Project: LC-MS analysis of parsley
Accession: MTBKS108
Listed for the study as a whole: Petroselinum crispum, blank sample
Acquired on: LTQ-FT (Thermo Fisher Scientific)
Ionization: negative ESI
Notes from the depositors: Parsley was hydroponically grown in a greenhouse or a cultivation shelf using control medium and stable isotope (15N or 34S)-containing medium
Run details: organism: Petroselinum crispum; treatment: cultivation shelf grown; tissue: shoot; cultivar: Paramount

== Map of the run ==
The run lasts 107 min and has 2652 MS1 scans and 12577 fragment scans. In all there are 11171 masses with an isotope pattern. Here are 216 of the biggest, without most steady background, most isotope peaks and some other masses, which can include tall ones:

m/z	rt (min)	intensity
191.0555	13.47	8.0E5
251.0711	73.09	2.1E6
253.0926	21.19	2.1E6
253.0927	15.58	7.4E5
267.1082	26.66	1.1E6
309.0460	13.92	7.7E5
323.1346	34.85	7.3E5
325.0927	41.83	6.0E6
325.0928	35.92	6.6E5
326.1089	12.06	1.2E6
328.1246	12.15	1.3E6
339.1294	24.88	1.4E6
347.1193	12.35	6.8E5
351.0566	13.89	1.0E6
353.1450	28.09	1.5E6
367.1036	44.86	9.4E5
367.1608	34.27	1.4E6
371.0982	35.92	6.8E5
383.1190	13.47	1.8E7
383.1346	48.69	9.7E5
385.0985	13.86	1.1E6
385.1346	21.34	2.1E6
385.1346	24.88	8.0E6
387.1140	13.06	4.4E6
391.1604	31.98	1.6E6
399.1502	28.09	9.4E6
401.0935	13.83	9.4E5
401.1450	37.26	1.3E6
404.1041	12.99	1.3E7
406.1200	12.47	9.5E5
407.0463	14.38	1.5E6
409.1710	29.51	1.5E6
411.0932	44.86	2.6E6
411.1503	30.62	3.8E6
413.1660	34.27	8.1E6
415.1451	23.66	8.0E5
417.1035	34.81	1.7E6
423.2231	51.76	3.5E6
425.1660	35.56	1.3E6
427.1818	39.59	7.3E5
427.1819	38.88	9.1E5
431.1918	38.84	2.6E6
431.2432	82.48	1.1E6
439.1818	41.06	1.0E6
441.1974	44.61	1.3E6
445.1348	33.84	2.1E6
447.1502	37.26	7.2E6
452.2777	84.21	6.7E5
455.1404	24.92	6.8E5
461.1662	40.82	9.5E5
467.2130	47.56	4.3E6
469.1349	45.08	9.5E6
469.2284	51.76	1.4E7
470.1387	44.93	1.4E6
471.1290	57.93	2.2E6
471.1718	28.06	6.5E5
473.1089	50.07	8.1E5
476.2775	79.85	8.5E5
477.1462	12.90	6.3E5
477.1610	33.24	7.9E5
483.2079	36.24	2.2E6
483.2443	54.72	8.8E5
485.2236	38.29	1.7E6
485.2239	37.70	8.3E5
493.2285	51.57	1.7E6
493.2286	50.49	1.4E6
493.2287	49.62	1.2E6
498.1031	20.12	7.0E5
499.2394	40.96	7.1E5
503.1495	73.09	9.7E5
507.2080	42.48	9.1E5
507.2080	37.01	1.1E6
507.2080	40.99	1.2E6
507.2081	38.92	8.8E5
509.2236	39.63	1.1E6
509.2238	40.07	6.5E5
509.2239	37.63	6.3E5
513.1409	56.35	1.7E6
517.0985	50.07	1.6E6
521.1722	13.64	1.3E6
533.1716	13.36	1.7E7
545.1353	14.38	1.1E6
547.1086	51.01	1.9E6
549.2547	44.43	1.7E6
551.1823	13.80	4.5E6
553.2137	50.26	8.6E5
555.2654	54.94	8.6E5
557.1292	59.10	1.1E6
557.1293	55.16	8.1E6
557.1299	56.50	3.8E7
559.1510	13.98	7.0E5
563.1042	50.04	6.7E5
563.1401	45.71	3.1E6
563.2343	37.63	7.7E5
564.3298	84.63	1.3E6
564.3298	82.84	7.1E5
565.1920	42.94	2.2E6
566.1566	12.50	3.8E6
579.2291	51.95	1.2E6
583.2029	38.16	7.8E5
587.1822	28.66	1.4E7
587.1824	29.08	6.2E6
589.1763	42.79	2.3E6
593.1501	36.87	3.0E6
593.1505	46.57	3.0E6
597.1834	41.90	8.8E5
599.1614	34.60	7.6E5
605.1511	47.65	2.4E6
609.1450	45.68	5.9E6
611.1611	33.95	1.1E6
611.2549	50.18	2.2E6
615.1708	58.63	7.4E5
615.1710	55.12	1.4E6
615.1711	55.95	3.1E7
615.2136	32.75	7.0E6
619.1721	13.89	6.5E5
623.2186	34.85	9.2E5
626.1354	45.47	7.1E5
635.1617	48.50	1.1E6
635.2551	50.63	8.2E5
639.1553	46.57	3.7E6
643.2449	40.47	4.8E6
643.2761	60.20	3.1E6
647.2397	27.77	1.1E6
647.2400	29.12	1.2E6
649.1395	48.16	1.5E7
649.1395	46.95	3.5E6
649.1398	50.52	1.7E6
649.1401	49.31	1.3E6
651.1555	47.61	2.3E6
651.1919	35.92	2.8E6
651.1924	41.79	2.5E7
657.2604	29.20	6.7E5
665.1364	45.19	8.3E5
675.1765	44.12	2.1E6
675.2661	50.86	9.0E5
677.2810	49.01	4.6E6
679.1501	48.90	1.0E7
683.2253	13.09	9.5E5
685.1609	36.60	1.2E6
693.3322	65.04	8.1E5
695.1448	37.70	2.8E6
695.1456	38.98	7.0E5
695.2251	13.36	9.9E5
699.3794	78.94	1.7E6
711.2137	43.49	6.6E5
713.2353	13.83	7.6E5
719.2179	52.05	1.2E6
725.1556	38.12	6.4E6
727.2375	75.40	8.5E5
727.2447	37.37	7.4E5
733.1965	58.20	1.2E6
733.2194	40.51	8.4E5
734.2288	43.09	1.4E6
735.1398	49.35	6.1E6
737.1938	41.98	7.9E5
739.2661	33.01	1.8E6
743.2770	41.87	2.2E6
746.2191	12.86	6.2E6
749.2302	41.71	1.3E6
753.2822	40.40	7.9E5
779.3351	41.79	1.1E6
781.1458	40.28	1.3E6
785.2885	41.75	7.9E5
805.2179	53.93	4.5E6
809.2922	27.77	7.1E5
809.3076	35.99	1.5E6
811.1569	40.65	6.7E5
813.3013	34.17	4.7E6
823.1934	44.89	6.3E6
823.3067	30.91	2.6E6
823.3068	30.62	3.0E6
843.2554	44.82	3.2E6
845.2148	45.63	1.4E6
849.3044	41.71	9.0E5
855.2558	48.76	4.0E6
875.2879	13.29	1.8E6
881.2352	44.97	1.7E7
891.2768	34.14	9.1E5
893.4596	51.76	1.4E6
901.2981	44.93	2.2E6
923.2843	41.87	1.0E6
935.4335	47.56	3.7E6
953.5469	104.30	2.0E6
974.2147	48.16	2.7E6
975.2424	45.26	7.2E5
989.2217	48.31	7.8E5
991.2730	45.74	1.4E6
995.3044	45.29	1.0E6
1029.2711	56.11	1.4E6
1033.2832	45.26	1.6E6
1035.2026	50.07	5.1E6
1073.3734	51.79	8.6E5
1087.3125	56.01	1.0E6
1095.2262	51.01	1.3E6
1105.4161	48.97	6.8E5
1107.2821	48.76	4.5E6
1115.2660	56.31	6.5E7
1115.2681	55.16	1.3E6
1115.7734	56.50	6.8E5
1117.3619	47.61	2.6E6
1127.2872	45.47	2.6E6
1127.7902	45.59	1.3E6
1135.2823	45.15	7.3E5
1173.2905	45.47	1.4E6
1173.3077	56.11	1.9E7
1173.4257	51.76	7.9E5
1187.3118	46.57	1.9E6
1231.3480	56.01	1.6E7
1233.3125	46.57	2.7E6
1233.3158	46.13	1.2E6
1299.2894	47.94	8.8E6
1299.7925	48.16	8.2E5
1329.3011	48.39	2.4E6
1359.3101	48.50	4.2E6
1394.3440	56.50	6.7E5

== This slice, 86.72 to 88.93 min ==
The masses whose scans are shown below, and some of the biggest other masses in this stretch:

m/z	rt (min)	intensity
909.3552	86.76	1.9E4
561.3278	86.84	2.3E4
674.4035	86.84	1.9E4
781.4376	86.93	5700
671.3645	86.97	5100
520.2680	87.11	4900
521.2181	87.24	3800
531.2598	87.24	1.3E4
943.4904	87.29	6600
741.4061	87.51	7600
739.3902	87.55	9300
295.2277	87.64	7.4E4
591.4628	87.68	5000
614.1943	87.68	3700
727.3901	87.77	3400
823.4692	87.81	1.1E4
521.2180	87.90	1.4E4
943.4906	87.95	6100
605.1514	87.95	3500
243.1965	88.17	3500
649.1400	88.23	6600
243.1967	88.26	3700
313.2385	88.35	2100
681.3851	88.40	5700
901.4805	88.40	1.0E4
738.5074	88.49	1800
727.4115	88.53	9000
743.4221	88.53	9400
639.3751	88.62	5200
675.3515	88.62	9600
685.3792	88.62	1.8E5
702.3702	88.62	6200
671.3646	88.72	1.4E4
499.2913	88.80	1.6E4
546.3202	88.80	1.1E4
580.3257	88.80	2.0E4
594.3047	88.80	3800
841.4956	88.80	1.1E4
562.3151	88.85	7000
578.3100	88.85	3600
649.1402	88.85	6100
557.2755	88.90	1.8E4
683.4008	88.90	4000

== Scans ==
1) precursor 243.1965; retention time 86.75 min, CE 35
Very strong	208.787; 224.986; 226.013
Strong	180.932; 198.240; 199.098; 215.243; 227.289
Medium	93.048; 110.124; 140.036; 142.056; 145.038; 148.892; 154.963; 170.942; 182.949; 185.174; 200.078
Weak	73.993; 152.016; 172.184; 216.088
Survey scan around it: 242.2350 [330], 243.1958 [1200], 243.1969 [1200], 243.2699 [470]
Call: Tentative composition C14H27O3-. Much of the strong signal is not assigned to this ion. The spectrum may be mixed.

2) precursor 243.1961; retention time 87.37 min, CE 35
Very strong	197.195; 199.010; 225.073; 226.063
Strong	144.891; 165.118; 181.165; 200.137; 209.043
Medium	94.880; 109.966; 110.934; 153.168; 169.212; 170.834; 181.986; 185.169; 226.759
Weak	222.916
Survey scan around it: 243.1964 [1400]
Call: Likely formula C14H28O3 ([M-H]-, ion C14H27O3-). Much of the strong signal is not assigned to this ion.

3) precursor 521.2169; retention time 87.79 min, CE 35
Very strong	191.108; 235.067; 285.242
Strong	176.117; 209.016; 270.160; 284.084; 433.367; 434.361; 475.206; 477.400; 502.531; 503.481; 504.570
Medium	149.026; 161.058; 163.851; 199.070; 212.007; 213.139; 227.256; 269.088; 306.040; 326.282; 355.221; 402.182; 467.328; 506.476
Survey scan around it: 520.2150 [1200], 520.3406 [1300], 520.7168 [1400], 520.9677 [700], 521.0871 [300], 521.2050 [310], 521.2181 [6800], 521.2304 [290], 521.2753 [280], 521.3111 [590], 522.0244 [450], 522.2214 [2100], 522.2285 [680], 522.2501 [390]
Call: Formula: undetermined. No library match.

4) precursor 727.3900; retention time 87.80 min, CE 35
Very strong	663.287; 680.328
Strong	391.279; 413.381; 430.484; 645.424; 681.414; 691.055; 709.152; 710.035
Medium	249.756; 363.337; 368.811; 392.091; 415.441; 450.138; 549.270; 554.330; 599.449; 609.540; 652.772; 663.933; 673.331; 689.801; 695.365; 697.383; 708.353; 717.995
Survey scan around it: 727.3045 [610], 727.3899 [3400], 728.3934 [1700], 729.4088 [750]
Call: Tentative composition C37H59O14-. This ion alone may not settle the call. Much of the strong signal is not assigned to this ion.

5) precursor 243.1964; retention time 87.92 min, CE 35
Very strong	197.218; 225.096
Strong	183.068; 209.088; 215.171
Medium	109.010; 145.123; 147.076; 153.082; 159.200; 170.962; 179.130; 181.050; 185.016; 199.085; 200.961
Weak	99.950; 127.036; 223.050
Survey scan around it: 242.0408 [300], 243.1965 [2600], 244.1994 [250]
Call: Tentative composition C14H27O3-. Much of the strong signal is not assigned to this ion.

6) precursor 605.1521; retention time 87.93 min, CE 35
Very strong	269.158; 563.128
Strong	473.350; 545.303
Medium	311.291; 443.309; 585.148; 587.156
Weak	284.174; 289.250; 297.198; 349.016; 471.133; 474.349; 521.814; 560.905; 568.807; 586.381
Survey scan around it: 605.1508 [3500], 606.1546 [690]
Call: Ion formula C28H29O15-; adduct and structure open. A better scan would help confirm this. Much of the strong signal is not assigned to this ion.

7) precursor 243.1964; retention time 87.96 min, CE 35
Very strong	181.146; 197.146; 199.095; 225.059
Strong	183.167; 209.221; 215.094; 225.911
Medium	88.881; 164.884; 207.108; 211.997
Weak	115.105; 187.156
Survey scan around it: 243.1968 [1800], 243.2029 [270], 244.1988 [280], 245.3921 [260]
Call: Tentative composition C14H27O3-. Much of the strong signal is not assigned to this ion.

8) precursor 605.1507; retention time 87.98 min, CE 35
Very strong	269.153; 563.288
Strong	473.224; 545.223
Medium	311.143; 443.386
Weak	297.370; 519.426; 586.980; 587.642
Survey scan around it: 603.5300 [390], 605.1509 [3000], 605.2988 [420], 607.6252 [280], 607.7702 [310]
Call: Tentative composition C28H29O15-. A better scan would help confirm this. Much of the strong signal is not assigned to this ion.

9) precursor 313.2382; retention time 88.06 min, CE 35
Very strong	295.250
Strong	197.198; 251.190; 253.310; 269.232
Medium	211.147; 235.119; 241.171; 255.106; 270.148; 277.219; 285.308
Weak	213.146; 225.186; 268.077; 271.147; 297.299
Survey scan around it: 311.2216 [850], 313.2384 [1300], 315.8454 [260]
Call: Tentative composition C18H33O4-. Much of the strong signal is not assigned to this ion.

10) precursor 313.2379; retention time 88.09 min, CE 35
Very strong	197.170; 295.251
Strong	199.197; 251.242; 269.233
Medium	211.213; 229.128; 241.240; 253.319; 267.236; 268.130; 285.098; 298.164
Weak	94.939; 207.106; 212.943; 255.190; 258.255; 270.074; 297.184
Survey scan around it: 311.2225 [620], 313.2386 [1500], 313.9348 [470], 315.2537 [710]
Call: Tentative composition C18H33O4-. Much of the strong signal is not assigned to this ion.

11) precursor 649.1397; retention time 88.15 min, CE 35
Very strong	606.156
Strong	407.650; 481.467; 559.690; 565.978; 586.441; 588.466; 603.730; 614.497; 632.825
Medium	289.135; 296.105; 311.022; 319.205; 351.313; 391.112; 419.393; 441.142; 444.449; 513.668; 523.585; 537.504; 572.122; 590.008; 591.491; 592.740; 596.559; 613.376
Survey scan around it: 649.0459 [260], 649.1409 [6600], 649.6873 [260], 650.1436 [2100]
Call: Tentative composition C29H29O17-. Much of the strong signal is not assigned to this ion.

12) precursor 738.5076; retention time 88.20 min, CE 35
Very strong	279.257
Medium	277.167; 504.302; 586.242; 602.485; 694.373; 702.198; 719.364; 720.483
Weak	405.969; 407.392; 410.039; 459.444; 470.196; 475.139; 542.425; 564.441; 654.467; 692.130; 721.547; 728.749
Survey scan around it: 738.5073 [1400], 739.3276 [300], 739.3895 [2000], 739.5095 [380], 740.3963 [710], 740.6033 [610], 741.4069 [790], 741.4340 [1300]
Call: Tentative composition C41H73NO8P-. A better scan would help confirm this.

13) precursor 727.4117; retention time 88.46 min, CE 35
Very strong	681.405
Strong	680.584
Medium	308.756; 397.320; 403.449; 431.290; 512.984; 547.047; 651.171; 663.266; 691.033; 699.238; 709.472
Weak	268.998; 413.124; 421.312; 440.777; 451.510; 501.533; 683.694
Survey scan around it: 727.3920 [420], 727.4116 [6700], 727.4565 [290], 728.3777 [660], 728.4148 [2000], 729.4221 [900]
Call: Tentative composition C34H63O16-.
Peak formulas, by exact mass: 681.405 C33H61O14- loss of CH2O2

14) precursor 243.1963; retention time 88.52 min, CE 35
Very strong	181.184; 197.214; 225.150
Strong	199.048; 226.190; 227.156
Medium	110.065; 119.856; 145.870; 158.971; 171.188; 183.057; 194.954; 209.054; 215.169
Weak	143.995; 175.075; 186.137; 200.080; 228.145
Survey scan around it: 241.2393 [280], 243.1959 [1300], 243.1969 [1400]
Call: Tentative composition C14H27O3-. Much of the strong signal is not assigned to this ion.

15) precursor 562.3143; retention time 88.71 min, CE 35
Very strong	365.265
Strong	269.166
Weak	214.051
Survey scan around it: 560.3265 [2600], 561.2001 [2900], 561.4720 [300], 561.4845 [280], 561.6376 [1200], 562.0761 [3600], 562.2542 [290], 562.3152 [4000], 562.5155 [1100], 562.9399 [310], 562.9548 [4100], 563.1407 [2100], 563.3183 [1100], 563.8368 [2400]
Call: Ranked ion formulas (unconfirmed): C29H44N3O8-, score 0.19. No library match. The spectrum may be mixed.

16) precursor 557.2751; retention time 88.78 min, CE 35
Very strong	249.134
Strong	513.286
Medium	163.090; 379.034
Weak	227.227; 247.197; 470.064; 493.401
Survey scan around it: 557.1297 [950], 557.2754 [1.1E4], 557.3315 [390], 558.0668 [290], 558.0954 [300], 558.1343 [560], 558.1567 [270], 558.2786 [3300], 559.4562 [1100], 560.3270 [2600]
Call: Neutral losses: CO2 to 513.286. Ranked ion formulas (unconfirmed): C25H42N4O8P-, score 0.43; C24H46O12P-, score 0.14. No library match.

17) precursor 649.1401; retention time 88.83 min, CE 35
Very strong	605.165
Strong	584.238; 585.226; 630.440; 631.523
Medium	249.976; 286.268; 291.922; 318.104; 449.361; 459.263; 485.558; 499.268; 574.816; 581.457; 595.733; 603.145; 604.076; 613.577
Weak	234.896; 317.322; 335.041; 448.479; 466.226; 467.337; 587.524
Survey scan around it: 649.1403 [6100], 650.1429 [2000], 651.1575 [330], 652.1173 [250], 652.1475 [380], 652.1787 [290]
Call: Tentative composition C29H29O17-. Much of the strong signal is not assigned to this ion.

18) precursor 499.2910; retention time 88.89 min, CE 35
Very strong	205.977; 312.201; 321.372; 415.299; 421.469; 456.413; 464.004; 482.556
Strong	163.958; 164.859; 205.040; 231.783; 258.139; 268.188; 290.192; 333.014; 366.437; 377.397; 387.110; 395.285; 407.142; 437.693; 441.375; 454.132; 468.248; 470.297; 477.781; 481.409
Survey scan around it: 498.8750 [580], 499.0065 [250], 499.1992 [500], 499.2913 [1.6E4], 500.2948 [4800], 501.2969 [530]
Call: Tentative composition C26H43O9-. Much of the strong signal is not assigned to this ion.

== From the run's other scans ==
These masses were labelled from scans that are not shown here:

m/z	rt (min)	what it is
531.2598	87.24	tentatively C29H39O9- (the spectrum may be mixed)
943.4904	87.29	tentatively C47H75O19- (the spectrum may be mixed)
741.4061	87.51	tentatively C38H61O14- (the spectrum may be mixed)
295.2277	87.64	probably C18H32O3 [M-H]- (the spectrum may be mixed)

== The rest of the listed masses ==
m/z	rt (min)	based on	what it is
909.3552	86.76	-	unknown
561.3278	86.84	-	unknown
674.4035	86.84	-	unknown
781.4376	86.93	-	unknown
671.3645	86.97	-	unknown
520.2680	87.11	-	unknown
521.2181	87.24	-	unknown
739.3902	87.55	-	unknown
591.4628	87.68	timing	probably [2M-H]- of the molecule that gives 295.2277 (C18H32O3)
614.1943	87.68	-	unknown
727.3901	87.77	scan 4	tentatively C37H59O14- (the spectrum may be mixed)
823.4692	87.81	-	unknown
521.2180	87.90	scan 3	unknown
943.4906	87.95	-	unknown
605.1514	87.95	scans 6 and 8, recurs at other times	probably C28H29O15- (the spectrum may be mixed) (perhaps background, or a peak's tail)
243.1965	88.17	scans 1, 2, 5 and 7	probably C14H28O3 [M-H]- (the spectrum may be mixed)
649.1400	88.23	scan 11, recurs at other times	tentatively C29H29O17- (the spectrum may be mixed) (perhaps background, or a peak's tail)
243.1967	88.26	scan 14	tentatively C14H27O3- (the spectrum may be mixed)
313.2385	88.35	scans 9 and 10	tentatively C18H33O4- (the spectrum may be mixed)
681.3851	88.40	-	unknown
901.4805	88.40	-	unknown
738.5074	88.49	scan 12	tentatively C41H73NO8P-
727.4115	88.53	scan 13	tentatively C34H63O16-
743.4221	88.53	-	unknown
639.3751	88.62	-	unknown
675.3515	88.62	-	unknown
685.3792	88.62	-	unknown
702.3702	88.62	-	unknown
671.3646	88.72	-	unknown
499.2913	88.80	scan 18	tentatively C26H43O9- (the spectrum may be mixed)
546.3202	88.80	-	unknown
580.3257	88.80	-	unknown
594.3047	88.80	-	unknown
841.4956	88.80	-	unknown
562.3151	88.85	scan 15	unknown
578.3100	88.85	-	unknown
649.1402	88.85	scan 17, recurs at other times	tentatively C29H29O17- (the spectrum may be mixed) (perhaps background, or a peak's tail)
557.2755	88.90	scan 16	unknown
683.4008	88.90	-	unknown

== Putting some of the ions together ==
- At 87.64 min, 2 masses probably come from one molecule, C18H32O3: 295.2277 [M-H]- and 591.4628 [2M-H]-.